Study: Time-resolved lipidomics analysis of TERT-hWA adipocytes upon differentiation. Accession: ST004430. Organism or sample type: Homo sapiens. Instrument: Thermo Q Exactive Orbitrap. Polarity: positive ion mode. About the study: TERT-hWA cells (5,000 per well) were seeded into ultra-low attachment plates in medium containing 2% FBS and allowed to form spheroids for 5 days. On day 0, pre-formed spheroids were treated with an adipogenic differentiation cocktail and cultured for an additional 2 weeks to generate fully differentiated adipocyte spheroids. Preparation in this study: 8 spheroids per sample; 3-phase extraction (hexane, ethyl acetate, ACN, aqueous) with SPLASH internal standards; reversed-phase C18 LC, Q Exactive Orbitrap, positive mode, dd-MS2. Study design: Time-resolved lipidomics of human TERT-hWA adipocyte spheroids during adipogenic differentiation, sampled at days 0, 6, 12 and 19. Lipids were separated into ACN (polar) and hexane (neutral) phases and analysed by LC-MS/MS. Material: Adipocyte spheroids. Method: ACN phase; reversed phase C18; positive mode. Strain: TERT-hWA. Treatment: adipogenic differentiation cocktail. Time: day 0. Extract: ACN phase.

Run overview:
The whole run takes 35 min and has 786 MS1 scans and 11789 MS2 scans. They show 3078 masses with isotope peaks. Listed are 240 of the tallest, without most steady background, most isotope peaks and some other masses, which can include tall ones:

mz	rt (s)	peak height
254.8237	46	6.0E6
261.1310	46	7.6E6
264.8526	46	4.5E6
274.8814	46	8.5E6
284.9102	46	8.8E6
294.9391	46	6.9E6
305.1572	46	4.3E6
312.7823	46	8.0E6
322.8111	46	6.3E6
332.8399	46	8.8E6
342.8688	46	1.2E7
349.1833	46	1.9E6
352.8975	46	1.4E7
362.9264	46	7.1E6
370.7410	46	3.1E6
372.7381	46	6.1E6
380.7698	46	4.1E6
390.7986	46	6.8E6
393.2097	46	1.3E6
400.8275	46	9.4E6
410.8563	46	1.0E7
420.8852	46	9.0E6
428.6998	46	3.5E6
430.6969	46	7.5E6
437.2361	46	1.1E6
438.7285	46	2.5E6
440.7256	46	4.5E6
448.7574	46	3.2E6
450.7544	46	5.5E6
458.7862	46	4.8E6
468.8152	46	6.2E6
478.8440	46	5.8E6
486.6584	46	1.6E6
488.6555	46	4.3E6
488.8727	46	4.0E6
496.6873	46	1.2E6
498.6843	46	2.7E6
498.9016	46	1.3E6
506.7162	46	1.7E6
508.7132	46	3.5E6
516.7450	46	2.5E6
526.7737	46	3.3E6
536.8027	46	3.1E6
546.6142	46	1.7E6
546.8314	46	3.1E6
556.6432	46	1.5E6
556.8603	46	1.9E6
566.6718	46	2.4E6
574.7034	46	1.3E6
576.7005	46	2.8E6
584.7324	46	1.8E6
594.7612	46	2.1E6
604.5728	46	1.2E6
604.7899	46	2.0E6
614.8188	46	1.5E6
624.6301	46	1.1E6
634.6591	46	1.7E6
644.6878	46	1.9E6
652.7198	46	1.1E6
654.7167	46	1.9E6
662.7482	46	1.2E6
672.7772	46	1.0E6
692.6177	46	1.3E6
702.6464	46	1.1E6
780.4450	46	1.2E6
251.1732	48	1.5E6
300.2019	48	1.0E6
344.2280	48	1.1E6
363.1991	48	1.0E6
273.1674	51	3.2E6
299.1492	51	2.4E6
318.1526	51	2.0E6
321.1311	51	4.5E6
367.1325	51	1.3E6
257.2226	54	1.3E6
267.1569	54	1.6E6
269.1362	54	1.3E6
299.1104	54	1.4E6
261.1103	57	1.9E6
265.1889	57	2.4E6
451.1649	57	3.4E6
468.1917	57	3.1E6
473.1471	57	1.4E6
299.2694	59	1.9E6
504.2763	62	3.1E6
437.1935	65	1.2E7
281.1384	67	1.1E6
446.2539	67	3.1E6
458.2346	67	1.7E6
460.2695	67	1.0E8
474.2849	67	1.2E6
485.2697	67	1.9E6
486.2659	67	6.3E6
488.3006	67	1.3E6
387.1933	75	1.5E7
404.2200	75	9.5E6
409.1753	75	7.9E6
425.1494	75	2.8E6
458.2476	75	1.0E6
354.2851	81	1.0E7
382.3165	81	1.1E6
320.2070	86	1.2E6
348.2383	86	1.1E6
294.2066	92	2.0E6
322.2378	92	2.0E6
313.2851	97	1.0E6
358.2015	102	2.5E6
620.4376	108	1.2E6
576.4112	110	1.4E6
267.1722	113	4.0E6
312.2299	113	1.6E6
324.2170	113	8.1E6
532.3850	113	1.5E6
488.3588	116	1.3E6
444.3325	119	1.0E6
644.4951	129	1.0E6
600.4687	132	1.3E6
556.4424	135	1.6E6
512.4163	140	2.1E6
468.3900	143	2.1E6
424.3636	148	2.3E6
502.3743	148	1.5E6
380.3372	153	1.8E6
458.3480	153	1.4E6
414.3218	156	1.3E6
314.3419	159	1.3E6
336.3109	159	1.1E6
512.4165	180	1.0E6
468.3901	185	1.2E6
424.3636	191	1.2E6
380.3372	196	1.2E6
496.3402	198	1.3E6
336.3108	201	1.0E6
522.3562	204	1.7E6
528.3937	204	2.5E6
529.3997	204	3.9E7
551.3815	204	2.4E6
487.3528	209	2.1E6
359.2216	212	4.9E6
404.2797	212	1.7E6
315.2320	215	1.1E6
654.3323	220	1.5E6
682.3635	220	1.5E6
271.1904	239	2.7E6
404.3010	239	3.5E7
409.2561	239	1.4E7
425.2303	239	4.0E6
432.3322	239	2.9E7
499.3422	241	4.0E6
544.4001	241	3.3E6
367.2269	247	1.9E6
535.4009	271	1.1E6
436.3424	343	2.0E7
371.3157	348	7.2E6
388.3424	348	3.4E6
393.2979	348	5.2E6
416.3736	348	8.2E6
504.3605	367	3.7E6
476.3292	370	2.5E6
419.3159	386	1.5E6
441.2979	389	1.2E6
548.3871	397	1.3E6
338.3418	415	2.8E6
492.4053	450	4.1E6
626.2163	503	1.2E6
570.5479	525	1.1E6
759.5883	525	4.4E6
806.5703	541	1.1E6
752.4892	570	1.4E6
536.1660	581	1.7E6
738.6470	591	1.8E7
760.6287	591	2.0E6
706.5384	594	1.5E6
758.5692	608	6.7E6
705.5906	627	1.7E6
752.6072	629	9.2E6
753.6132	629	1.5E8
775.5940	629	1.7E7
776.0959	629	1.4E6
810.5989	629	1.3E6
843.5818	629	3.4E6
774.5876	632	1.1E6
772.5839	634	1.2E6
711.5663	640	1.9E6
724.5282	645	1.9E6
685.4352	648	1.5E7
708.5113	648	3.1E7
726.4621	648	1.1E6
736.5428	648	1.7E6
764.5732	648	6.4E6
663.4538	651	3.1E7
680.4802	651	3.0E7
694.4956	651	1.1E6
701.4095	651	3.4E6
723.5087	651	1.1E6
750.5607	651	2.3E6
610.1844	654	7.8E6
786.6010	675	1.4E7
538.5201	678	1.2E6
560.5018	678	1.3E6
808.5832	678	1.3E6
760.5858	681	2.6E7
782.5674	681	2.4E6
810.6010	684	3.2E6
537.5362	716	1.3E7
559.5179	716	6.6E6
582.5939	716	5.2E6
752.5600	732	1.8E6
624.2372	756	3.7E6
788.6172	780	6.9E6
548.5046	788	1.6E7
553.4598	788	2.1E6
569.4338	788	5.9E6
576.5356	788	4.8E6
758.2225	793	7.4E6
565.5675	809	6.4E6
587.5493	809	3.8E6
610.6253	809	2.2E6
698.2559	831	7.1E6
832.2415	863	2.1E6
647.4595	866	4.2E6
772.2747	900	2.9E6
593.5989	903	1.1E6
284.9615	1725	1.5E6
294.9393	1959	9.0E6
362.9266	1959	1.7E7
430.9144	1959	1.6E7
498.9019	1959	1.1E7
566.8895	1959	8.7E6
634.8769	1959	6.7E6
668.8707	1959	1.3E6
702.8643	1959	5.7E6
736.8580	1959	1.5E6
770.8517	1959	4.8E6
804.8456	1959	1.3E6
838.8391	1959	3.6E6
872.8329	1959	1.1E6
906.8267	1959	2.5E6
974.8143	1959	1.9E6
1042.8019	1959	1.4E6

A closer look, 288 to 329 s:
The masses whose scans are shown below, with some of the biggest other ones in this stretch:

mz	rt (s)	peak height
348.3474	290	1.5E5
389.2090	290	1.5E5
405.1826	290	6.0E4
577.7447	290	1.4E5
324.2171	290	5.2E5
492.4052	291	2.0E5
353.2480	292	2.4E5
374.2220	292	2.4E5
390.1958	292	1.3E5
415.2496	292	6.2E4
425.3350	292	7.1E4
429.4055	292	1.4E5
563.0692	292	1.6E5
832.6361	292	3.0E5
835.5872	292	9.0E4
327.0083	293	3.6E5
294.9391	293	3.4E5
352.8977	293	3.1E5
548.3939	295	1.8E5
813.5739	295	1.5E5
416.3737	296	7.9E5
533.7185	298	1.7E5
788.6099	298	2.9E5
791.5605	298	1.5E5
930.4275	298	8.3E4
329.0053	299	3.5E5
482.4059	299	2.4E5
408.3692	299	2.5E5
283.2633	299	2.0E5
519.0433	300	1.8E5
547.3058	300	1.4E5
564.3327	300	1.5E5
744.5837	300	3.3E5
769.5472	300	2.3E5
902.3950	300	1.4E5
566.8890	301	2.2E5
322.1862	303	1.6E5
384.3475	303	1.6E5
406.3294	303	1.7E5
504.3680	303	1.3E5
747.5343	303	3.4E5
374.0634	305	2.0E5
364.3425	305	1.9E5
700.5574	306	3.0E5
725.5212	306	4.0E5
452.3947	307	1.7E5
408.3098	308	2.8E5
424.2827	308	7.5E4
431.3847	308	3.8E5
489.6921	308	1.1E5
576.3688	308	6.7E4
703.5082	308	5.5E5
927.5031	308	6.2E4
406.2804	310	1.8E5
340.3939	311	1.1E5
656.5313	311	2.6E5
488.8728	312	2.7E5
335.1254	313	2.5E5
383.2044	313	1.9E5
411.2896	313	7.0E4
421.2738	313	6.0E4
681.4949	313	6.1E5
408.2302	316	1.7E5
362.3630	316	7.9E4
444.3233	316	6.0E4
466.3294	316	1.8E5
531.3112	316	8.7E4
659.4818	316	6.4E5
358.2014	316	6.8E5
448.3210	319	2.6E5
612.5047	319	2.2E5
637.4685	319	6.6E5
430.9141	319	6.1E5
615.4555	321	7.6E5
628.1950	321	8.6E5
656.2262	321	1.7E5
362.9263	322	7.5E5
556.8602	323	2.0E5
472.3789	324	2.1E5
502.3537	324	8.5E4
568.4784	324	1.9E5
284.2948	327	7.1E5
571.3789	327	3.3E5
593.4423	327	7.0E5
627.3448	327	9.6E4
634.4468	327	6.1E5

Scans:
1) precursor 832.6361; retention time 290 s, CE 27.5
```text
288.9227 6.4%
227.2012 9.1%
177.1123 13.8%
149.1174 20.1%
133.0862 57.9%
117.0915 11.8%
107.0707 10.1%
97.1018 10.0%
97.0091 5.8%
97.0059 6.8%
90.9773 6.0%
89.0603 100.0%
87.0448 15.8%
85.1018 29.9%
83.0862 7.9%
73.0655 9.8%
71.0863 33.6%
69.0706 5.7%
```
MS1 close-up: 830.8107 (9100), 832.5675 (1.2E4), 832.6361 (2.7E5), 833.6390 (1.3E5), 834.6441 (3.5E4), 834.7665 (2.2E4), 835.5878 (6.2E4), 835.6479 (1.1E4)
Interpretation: Tentatively CCCCCCCCCCCCCCCCOCCOCCOCCOCCOCCOCCOCCOCCOCCOCCOCCOCCOCCO or a related isomer (C42H86O14, [M+NH4]+). Confidence 0.55. Class: Organooxygen compounds.
Assigned peaks:
  m/z 69.0706 C5H9+
  m/z 71.0863 C5H11+
  m/z 73.0655 C4H9O+
  m/z 83.0862 C6H11+
  m/z 85.1018 C6H13+
  m/z 87.0448 C4H7O2+
  m/z 89.0603 C4H9O2+
  m/z 97.1018 C7H13+
  m/z 107.0707 C4H11O3+
  m/z 117.0915 C6H13O2+
  m/z 133.0862 C6H13O3+
  m/z 149.1174 C7H17O3+
  m/z 177.1123 C8H17O4+
  m/z 227.2012 C14H27O2+

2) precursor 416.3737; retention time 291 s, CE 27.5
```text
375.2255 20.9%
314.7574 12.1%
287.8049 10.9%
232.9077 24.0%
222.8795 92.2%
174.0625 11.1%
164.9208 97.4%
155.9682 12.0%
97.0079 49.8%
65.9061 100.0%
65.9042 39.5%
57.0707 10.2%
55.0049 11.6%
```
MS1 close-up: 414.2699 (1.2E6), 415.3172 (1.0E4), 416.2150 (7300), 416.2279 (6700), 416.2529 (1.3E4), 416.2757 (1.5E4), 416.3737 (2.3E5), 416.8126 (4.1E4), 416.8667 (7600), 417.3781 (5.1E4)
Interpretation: Ion formula probably C24H50NO4+. A better scan would help confirm this. Much of the strong signal is not assigned to this ion.

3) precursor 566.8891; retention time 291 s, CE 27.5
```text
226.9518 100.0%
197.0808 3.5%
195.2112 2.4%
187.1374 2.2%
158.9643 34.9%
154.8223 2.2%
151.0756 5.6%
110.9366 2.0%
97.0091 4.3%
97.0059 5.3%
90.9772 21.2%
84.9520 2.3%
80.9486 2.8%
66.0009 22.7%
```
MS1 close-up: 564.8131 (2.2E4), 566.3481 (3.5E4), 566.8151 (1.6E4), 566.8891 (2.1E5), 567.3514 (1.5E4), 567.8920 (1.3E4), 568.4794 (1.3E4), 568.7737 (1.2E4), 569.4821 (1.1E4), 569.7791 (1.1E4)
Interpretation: Likely salt cluster ion. Confidence 0.80.

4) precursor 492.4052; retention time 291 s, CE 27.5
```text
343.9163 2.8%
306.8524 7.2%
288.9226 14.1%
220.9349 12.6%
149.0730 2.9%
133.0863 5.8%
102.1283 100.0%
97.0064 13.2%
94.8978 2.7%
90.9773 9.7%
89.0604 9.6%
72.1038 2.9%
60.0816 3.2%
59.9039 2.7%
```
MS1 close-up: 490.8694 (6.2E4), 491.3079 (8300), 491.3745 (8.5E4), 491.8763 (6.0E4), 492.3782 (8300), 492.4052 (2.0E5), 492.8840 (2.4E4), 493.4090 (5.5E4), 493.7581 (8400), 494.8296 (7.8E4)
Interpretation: Ion formula probably C30H54NO4+. Confidence 0.82.
Assigned peaks:
  m/z 102.1283 C6H16N+

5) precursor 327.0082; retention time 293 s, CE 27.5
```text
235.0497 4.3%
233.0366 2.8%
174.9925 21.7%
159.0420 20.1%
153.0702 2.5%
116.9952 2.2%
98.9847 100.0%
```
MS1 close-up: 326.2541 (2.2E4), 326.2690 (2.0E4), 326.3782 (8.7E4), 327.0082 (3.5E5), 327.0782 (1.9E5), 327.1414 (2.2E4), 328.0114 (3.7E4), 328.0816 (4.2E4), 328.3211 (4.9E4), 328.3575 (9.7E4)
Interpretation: Ion formula probably C9H19Cl3O4P+.

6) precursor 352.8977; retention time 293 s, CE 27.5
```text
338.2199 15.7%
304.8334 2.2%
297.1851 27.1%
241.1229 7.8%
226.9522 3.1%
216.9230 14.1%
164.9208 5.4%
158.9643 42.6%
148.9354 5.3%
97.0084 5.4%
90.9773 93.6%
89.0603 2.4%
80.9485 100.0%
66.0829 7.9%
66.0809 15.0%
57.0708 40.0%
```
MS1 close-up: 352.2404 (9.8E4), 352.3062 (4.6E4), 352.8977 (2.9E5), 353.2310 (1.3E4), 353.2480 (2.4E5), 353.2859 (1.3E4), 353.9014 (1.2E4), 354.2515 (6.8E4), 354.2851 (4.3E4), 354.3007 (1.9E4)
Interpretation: Likely inorganic or metal-containing ion. Confidence 0.80. The spectrum may be mixed.

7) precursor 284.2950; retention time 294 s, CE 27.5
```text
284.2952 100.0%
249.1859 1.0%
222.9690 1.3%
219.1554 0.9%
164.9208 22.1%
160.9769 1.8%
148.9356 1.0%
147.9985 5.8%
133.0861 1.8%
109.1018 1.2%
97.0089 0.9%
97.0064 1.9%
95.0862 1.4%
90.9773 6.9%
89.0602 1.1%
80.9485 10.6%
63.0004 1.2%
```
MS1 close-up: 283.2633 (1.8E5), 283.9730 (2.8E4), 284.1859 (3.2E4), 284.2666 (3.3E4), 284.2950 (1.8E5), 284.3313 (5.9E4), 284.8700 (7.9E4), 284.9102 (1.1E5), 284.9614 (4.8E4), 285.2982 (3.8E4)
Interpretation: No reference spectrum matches. No confident formula. The spectrum may be mixed.

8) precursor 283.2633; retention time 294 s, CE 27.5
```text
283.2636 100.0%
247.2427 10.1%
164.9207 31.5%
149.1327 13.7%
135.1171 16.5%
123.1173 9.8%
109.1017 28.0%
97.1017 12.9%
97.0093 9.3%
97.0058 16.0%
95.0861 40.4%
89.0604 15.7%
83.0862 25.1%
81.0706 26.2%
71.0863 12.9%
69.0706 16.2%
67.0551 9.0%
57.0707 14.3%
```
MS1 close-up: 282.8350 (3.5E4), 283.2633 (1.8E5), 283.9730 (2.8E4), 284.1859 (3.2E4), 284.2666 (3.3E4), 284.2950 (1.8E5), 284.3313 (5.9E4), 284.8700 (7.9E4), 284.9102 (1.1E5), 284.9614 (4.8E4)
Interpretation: Likely formula C18H34O2 ([M+H]+, ion C18H35O2+). Confidence 0.78.
Assigned peaks:
  m/z 57.0707 C4H9+
  m/z 67.0551 C5H7+
  m/z 69.0706 C5H9+
  m/z 71.0863 C5H11+
  m/z 81.0706 C6H9+
  m/z 83.0862 C6H11+
  m/z 95.0861 C7H11+
  m/z 97.1017 C7H13+
  m/z 109.1017 C8H13+
  m/z 123.1173 C9H15+
  m/z 135.1171 C10H15+
  m/z 149.1327 C11H17+
  m/z 247.2427 C18H31+ (loss of 2 H2O)
  m/z 283.2636 C18H35O2+ (precursor)

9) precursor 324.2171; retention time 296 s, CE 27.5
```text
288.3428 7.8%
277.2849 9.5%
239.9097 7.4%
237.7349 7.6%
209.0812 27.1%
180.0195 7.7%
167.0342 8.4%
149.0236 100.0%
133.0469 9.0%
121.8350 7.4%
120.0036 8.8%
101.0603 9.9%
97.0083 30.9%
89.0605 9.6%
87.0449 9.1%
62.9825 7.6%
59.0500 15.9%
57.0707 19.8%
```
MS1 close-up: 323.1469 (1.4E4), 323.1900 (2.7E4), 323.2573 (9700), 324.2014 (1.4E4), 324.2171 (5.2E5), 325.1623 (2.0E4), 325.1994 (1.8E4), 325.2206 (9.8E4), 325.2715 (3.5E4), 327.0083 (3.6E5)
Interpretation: Likely formula C18H26O4 ([M+NH4]+, ion C18H30NO4+). Confidence 0.72. Class: Benzene and substituted derivatives.
Ranked candidates for C18H26O4 [M+NH4]+:
  2-O-heptyl 1-O-propyl benzene-1,2-dicarboxylate, CCCCCCCOC(=O)c1ccccc1C(=O)OCCC, p=16%
  CCCOC(=O)c1ccccc1C(=O)OC(C(C)C)C(C)C, p=6%
  4-O-heptyl 1-O-propyl benzene-1,4-dicarboxylate, CCCCCCCOC(=O)c1ccc(C(=O)OCCC)cc1, p=5%
  3-O-heptyl 1-O-propyl benzene-1,3-dicarboxylate, CCCCCCCOC(=O)c1cccc(C(=O)OCCC)c1, p=3%
  other, p=70%
Assigned peaks:
  m/z 57.0707 C4H9+
  m/z 59.0500 C3H7O+
  m/z 87.0449 C4H7O2+
  m/z 101.0603 C5H9O2+
  m/z 149.0236 C8H5O3+
  m/z 167.0342 C8H7O4+
  m/z 209.0812 C11H13O4+

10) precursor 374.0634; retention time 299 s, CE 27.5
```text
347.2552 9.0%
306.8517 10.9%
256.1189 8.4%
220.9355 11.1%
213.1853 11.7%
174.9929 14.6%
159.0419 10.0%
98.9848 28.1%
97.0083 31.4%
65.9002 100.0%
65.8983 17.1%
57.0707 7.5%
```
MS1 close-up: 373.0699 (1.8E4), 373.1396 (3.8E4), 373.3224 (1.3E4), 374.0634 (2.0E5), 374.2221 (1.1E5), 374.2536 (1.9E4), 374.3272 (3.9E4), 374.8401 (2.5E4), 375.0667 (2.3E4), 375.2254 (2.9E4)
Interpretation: Likely inorganic or metal-containing ion. A better scan would help confirm this. Confidence 0.78.

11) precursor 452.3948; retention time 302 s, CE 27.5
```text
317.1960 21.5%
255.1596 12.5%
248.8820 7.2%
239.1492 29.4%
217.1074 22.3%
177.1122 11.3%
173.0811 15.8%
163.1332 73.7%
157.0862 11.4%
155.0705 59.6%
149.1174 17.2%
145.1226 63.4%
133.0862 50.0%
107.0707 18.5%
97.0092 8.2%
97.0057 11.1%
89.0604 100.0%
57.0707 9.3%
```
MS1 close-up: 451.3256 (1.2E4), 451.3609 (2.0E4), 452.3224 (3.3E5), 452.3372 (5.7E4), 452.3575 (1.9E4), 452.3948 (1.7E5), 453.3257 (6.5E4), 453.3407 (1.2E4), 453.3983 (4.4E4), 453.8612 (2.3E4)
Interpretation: Likely formula C24H50O6 ([M+NH4]+, ion C24H54NO6+). Confidence 0.78. The spectrum may be mixed.
Ranked candidates for C24H50O6 [M+NH4]+:
  CCCCCCCCCCCCCCOCCOCCOCCOCCOCCO, p=19%
  CCCCCCCCCCOCCOCCOCCOCCOCCOCCCC, p=9%
  other, p=72%
Assigned peaks:
  m/z 57.0707 C4H9+
  m/z 107.0707 C4H11O3+
  m/z 145.1226 C8H17O2+
  m/z 149.1174 C7H17O3+
  m/z 155.0705 C8H11O3+
  m/z 157.0862 C8H13O3+
  m/z 163.1332 C8H19O3+
  m/z 173.0811 C8H13O4+
  m/z 239.1492 C10H23O6+

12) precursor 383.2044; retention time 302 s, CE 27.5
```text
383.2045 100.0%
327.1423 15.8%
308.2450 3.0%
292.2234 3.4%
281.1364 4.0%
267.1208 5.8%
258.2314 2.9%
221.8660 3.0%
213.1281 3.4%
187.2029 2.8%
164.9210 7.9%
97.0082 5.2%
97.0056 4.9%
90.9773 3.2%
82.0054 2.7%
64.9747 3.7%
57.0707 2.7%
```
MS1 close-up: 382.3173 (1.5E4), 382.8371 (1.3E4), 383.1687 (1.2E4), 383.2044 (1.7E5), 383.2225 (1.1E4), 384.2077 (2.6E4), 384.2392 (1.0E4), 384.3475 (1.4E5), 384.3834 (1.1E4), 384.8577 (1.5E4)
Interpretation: Likely Tributyl citrate, CCCCOC(=O)CC(O)(CC(=O)OCCCC)C(=O)OCCCC (C18H32O7, [M+Na]+). Confidence 0.71.
Ranked candidates for C18H32O7 [M+Na]+:
  Tributyl citrate, CCCCOC(=O)CC(O)(CC(=O)OCCCC)C(=O)OCCCC, p=71%
  other, p=29%
Assigned peaks:
  m/z 57.0707 C4H9+
  m/z 82.0054 C4H2O2+•
  m/z 213.1281 C15H17O+
  m/z 267.1208 C12H20NaO5+
  m/z 281.1364 C13H22NaO5+
  m/z 327.1423 C14H24NaO7+ (loss of C4H8)
  m/z 383.2045 C18H32NaO7+ (precursor)

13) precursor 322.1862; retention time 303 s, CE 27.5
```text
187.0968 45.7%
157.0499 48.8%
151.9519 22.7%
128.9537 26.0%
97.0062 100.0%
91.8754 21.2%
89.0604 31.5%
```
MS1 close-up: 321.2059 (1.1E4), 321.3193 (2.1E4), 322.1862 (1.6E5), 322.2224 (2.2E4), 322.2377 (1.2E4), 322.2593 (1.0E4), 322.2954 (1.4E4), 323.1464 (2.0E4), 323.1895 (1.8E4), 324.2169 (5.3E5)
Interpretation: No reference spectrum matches. No confident formula. Small ions: 89.0604 C4H9O2+.

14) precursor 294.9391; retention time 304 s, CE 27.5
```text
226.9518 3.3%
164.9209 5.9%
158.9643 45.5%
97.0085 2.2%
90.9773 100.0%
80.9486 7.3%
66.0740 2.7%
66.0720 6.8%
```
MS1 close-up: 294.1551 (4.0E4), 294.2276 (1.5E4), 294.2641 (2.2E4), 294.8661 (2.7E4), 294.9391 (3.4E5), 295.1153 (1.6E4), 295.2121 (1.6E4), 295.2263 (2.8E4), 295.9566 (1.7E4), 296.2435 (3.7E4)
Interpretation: Likely salt cluster ion. Confidence 0.80.

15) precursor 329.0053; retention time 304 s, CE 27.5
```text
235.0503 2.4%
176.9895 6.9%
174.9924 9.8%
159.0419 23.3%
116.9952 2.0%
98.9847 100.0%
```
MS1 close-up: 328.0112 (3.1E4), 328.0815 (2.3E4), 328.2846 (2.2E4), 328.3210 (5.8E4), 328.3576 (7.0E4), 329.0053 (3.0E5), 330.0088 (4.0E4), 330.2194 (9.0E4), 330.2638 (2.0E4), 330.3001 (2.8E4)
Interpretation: Ion formula probably C9H19Cl3O4P+. What was isolated is the M+2 isotope of that ion.

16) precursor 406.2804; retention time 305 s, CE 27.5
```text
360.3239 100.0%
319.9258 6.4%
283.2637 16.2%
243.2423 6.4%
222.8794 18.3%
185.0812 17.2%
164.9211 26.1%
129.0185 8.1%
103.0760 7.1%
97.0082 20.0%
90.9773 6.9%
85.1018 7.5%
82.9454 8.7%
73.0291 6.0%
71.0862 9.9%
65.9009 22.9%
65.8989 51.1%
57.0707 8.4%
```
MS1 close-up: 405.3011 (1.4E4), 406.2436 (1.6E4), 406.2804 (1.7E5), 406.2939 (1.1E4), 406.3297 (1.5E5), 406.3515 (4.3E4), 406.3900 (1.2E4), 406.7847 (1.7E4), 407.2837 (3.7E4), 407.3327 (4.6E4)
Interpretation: Ion formula probably C20H40NO7+. The call may need more than this one scan. Much of the strong signal is not assigned to this ion. The spectrum may be mixed.

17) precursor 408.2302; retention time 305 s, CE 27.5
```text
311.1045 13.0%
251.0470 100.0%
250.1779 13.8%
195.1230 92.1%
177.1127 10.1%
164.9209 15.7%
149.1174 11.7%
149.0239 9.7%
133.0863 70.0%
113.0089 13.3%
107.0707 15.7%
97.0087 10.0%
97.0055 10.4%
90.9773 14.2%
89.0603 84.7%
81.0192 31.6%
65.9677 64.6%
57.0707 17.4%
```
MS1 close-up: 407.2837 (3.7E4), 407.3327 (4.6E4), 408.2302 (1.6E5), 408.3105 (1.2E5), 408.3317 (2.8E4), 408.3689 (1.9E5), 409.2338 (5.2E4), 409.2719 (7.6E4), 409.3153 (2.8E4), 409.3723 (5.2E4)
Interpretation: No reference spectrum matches. No confident formula. Small ions: 149.1174 C7H17O3+, 133.0863 C6H13O3+, 107.0707 C4H11O3+, 89.0603 C4H9O2+. The spectrum may be mixed.

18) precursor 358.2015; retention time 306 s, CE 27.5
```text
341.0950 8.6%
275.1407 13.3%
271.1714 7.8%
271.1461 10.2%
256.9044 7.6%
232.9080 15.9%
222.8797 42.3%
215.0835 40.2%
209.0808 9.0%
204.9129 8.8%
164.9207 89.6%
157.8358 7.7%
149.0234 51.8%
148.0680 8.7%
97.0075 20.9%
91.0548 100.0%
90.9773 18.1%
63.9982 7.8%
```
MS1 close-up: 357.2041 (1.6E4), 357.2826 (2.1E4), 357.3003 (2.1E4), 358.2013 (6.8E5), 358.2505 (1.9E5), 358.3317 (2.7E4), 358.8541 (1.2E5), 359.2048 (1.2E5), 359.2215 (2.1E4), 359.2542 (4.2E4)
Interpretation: Ion formula probably C21H28NO4+. The call may need more than this one scan. Much of the strong signal is not assigned to this ion.

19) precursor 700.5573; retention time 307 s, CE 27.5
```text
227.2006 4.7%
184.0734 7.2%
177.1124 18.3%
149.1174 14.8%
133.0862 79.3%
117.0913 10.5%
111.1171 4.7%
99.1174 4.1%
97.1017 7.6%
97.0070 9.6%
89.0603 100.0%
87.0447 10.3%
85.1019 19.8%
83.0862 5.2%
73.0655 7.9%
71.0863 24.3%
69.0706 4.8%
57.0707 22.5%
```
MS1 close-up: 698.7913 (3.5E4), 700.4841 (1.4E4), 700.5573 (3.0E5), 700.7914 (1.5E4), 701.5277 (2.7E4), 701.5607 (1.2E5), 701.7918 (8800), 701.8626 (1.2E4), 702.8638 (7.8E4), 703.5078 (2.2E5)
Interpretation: Tentatively CCCCCCCCCCCCCCCCOCCOCCOCCOCCOCCOCCOCCOCCOCCOCCO or a related isomer (C36H74O11, [M+NH4]+). Confidence 0.52. Class: Organooxygen compounds.
Ranked candidates for C36H74O11 [M+NH4]+:
  CCCCCCCCCCCCCCCCOCCOCCOCCOCCOCCOCCOCCOCCOCCOCCO, p=40%
  other, p=60%
Assigned peaks:
  m/z 57.0707 C4H9+
  m/z 69.0706 C5H9+
  m/z 71.0863 C5H11+
  m/z 73.0655 C4H9O+
  m/z 83.0862 C6H11+
  m/z 85.1019 C6H13+
  m/z 87.0447 C4H7O2+
  m/z 89.0603 C4H9O2+
  m/z 97.1017 C7H13+
  m/z 99.1174 C7H15+
  m/z 111.1171 C8H15+
  m/z 117.0913 C6H13O2+
  m/z 133.0862 C6H13O3+
  m/z 149.1174 C7H17O3+
  m/z 177.1124 C8H17O4+
  m/z 227.2006 C14H27O2+

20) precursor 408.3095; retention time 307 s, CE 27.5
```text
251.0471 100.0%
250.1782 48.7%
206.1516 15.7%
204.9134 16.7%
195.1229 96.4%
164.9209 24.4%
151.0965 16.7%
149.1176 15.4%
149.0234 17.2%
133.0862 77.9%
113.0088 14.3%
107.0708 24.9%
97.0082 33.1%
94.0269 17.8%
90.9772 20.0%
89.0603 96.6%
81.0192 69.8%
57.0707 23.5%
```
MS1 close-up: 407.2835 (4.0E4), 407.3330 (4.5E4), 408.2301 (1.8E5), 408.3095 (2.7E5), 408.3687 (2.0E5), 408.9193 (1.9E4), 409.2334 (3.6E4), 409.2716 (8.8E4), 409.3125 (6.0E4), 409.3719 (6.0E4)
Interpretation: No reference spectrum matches. No confident formula. Small ions: 149.1176 C7H17O3+, 149.0234 C8H5O3+, 133.0862 C6H13O3+, 107.0708 C4H11O3+, 89.0603 C4H9O2+. The spectrum may be mixed.

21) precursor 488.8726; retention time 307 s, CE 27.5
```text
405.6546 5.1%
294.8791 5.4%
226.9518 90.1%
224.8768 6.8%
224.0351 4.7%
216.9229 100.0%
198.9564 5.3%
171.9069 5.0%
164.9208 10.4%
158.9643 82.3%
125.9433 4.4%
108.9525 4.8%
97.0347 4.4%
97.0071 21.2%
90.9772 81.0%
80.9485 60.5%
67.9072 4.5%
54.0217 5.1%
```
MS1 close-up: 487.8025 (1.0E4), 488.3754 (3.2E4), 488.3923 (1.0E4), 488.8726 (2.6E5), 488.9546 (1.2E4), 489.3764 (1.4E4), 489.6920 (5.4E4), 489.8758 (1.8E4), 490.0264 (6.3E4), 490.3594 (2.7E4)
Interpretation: Likely inorganic or metal-containing ion. Confidence 0.80.

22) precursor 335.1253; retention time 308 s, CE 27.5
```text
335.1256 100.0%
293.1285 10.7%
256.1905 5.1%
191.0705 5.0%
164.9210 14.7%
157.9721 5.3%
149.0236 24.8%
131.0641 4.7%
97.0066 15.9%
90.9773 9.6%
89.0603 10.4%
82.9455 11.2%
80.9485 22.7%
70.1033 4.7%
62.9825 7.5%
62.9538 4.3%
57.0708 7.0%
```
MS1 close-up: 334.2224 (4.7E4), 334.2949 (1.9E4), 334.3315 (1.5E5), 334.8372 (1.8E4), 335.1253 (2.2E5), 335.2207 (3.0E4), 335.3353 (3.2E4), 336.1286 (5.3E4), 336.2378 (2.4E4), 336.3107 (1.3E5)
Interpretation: Composition C19H20NaO4+; not identified further. This ion alone may not settle the call.

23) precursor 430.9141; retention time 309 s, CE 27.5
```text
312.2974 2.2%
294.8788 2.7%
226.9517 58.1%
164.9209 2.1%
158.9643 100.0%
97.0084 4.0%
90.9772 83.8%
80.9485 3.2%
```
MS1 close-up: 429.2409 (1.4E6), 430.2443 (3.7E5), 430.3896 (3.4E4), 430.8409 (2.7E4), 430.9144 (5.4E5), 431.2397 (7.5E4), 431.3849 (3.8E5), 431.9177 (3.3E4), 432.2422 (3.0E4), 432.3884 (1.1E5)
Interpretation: Likely salt cluster ion. Confidence 0.84.

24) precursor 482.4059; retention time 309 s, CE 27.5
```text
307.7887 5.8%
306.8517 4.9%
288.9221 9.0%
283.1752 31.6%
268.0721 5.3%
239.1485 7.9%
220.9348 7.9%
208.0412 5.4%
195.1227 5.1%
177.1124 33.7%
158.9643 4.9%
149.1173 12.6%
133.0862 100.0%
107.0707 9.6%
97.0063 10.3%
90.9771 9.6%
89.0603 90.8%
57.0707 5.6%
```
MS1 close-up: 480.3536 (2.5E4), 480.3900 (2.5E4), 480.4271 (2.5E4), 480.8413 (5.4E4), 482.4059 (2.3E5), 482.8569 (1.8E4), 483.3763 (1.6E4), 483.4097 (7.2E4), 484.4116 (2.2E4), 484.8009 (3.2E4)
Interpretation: Likely formula C25H52O7 ([M+NH4]+, ion C25H56NO7+). Confidence 0.88. Class: Organooxygen compounds.
Ranked candidates for C25H52O7 [M+NH4]+:
  CCCCCCCCCCCCCOCCOCCOCCOCCOCCOCCO, p=27%
  CCCCCCCCCCCC(C)OCCOCCOCCOCCOCCOCCO (in silico), p=8%
  other, p=65%
Assigned peaks:
  m/z 57.0707 C4H9+
  m/z 107.0707 C4H11O3+
  m/z 149.1173 C7H17O3+
  m/z 195.1227 C8H19O5+
  m/z 283.1752 C12H27O7+

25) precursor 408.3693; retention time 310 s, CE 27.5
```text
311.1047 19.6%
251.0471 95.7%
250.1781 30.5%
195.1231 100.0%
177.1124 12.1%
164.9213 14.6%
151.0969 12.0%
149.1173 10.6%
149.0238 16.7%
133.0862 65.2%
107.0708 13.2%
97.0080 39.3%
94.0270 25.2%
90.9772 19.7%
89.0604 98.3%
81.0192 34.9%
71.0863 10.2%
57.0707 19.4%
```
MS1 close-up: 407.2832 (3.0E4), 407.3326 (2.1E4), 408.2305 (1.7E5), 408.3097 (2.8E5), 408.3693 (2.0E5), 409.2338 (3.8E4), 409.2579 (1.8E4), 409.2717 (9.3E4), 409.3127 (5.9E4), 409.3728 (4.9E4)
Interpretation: Ion formula probably C22H50NO5+. Confidence 0.64. The spectrum may be mixed.
Ranked candidates for C22H46O5 [M+NH4]+:
  2-[2-[2-(2-tetradecoxyethoxy)ethoxy]ethoxy]ethanol, CCCCCCCCCCCCCCOCCOCCOCCOCCO, p=39%
  CCCCCCCCCCCCC(C)OCCOCCOCCOCCO (in silico), p=3%
  other, p=58%
Assigned peaks:
  m/z 57.0707 C4H9+
  m/z 71.0863 C5H11+
  m/z 107.0708 C4H11O3+
  m/z 149.1173 C7H17O3+
  m/z 151.0969 C6H15O4+
  m/z 195.1231 C8H19O5+

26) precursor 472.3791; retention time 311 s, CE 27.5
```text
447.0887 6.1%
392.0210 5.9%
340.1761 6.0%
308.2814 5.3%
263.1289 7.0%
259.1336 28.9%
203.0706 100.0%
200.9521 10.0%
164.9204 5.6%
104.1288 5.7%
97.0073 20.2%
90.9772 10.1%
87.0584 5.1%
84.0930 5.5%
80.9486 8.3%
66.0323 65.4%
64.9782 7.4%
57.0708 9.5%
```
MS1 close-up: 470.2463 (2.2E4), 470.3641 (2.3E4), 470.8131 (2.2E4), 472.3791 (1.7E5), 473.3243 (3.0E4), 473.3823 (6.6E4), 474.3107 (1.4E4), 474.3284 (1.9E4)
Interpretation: Ion formula probably C30H50NO3+. A better scan would help confirm this. Confidence 0.78.
Assigned peaks:
  m/z 57.0708 C4H9+
  m/z 203.0706 C12H11O3+
  m/z 259.1336 C16H19O3+

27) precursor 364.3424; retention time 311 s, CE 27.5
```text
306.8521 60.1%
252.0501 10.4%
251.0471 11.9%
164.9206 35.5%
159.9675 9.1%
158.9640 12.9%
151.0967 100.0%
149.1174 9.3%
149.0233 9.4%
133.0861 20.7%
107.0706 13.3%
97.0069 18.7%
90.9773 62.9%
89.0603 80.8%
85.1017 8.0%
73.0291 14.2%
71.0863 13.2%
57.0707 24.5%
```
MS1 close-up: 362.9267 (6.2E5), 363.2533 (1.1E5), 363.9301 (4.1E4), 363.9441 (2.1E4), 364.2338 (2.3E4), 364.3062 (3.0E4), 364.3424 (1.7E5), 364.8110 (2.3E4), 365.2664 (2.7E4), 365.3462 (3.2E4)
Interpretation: Tentatively 2-[2-(2-tetradecoxyethoxy)ethoxy]ethanol, CCCCCCCCCCCCCCOCCOCCOCCO or a related isomer (C20H42O4, [M+NH4]+). Confidence 0.60.
Assigned peaks:
  m/z 57.0707 C4H9+
  m/z 71.0863 C5H11+
  m/z 73.0291 C3H5O2+
  m/z 85.1017 C6H13+
  m/z 107.0706 C4H11O3+
  m/z 149.1174 C7H17O3+
  m/z 151.0967 C6H15O4+

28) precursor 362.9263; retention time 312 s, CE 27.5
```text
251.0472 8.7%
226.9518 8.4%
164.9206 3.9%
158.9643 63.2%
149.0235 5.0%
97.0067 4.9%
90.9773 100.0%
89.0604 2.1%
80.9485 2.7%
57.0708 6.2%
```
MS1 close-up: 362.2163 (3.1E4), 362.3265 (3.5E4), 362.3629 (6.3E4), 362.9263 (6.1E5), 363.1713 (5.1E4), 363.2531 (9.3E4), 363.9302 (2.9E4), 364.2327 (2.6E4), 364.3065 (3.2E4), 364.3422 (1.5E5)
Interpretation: Likely salt cluster ion. Confidence 0.94.

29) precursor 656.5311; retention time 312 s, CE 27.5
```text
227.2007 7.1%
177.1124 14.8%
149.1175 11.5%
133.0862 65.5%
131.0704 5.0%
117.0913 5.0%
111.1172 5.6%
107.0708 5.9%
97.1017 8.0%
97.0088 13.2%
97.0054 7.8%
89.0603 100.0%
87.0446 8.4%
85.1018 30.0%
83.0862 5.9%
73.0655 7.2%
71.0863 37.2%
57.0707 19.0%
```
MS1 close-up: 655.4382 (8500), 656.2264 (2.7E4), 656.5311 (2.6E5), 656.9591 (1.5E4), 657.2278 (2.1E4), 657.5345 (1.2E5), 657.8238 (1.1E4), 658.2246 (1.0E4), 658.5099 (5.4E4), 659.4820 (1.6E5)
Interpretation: Tentatively CCCCCCCCCCCCCCCCOCCOCCOCCOCCOCCOCCOCCOCCOCCO or a related isomer (C34H70O10, [M+NH4]+). Confidence 0.69. Class: Organooxygen compounds.
Assigned peaks:
  m/z 57.0707 C4H9+
  m/z 71.0863 C5H11+
  m/z 73.0655 C4H9O+
  m/z 83.0862 C6H11+
  m/z 85.1018 C6H13+
  m/z 87.0446 C4H7O2+
  m/z 97.1017 C7H13+
  m/z 107.0708 C4H11O3+
  m/z 111.1172 C8H15+
  m/z 117.0913 C6H13O2+
  m/z 131.0704 C6H11O3+
  m/z 149.1175 C7H17O3+
  m/z 227.2007 C14H27O2+

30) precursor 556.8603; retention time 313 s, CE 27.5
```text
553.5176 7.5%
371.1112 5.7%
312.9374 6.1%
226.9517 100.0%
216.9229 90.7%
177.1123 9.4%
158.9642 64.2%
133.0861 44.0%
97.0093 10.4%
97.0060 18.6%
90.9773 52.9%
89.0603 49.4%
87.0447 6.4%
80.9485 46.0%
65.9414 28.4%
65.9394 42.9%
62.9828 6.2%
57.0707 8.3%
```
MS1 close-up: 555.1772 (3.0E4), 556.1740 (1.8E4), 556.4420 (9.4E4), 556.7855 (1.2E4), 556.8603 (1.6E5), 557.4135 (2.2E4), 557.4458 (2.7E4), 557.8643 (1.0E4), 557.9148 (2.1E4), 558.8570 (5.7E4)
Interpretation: Likely inorganic or metal-containing ion. Confidence 0.80.

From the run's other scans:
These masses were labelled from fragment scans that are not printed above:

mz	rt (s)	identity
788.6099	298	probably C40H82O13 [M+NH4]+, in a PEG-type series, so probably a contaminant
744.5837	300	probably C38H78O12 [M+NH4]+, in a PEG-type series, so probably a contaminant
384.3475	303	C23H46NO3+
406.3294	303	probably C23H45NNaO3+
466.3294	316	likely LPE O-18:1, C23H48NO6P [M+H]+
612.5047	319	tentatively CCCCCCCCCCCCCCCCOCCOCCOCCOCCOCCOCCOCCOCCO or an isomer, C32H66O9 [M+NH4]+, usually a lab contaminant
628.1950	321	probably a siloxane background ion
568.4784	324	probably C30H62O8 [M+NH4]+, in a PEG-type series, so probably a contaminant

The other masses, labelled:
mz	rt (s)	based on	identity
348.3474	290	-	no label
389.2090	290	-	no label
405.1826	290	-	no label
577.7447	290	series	probably an ethoxylated polymer, in a series 44.026 Da apart in neutral mass
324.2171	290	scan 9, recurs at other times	probably C18H26O4 [M+NH4]+ (perhaps background, or a peak's tail)
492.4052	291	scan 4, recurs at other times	tentatively C30H54NO4+ (perhaps background, or a peak's tail)
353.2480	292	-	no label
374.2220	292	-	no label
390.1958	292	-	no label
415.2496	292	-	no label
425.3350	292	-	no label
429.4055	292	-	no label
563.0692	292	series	probably an ethoxylated polymer, in a series 44.026 Da apart in neutral mass
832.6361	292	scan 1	tentatively CCCCCCCCCCCCCCCCOCCOCCOCCOCCOCCOCCOCCOCCOCCOCCOCCOCCOCCO or an isomer, C42H86O14 [M+NH4]+, usually a lab contaminant
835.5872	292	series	probably an ethoxylated polymer, in a series 44.026 Da apart in neutral mass
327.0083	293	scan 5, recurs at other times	tentatively C9H19Cl3O4P+ (perhaps background, or a peak's tail)
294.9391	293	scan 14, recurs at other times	probably a salt cluster ion (perhaps background, or a peak's tail)
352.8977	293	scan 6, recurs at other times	probably an inorganic or metal-containing ion (perhaps background, or a peak's tail)
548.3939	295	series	probably an ethoxylated polymer, in a series 44.026 Da apart in neutral mass
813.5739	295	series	probably an ethoxylated polymer, in a series 44.026 Da apart in neutral mass
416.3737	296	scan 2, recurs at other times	tentatively C24H50NO4+ (the spectrum may be mixed) (perhaps background, or a peak's tail)
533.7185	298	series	probably an ethoxylated polymer, in a series 44.026 Da apart in neutral mass
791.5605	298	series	probably an ethoxylated polymer, in a series 44.026 Da apart in neutral mass
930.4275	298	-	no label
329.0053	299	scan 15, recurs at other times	perhaps an isotope peak of C9H19Cl3O4P+ (perhaps background, or a peak's tail)
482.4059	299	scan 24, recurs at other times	probably C25H52O7 [M+NH4]+ (perhaps background, or a peak's tail)
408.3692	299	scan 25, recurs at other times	tentatively C22H50NO5+ (the spectrum may be mixed) (perhaps background, or a peak's tail)
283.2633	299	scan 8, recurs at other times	probably C18H34O2 [M+H]+ (perhaps background, or a peak's tail)
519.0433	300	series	probably an ethoxylated polymer, in a series 44.026 Da apart in neutral mass
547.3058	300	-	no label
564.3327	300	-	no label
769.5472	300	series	probably an ethoxylated polymer, in a series 44.026 Da apart in neutral mass
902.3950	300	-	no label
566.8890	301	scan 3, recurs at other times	probably a salt cluster ion (perhaps background, or a peak's tail)
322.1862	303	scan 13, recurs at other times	no label (perhaps background, or a peak's tail)
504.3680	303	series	probably an ethoxylated polymer, in a series 44.026 Da apart in neutral mass
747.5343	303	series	probably an ethoxylated polymer, in a series 44.026 Da apart in neutral mass
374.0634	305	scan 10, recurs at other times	probably an inorganic or metal-containing ion (perhaps background, or a peak's tail)
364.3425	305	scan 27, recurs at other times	tentatively 2-[2-(2-tetradecoxyethoxy)ethoxy]ethanol or an isomer, C20H42O4 [M+NH4]+, usually a lab contaminant (perhaps background, or a peak's tail)
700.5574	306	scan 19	tentatively CCCCCCCCCCCCCCCCOCCOCCOCCOCCOCCOCCOCCOCCOCCOCCO or an isomer, C36H74O11 [M+NH4]+, usually a lab contaminant
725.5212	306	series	probably an ethoxylated polymer, in a series 44.026 Da apart in neutral mass
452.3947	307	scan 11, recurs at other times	probably C24H50O6 [M+NH4]+ (the spectrum may be mixed) (perhaps background, or a peak's tail)
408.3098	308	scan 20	no label
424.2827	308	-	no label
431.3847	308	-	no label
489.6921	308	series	probably an ethoxylated polymer, in a series 44.026 Da apart in neutral mass
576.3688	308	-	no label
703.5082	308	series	probably an ethoxylated polymer, in a series 44.026 Da apart in neutral mass
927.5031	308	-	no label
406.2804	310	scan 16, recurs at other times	tentatively C20H40NO7+ (the spectrum may be mixed) (perhaps background, or a peak's tail)
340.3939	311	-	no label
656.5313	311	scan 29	tentatively CCCCCCCCCCCCCCCCOCCOCCOCCOCCOCCOCCOCCOCCOCCO or an isomer, C34H70O10 [M+NH4]+, usually a lab contaminant
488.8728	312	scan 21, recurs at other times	probably an inorganic or metal-containing ion (perhaps background, or a peak's tail)
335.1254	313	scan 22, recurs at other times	probably C19H20NaO4+ (perhaps background, or a peak's tail)
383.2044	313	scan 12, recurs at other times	likely Tributyl citrate, C18H32O7 [M+Na]+, usually a lab contaminant (perhaps background, or a peak's tail)
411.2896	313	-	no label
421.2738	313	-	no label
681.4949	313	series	probably an ethoxylated polymer, in a series 44.026 Da apart in neutral mass
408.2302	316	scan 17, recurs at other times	no label (perhaps background, or a peak's tail)
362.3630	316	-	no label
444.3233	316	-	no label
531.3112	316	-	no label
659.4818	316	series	probably an ethoxylated polymer, in a series 44.026 Da apart in neutral mass
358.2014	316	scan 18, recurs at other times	tentatively C21H28NO4+ (the spectrum may be mixed) (perhaps background, or a peak's tail)
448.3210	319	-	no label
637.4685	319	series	probably an ethoxylated polymer, in a series 44.026 Da apart in neutral mass
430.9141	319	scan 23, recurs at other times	probably a salt cluster ion (perhaps background, or a peak's tail)
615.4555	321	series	probably an ethoxylated polymer, in a series 44.026 Da apart in neutral mass
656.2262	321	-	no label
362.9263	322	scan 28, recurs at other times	probably a salt cluster ion (perhaps background, or a peak's tail)
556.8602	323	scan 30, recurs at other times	probably an inorganic or metal-containing ion (perhaps background, or a peak's tail)
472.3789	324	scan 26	tentatively C30H50NO3+
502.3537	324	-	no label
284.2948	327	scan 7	no label
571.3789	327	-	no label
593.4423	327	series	probably an ethoxylated polymer, in a series 44.026 Da apart in neutral mass
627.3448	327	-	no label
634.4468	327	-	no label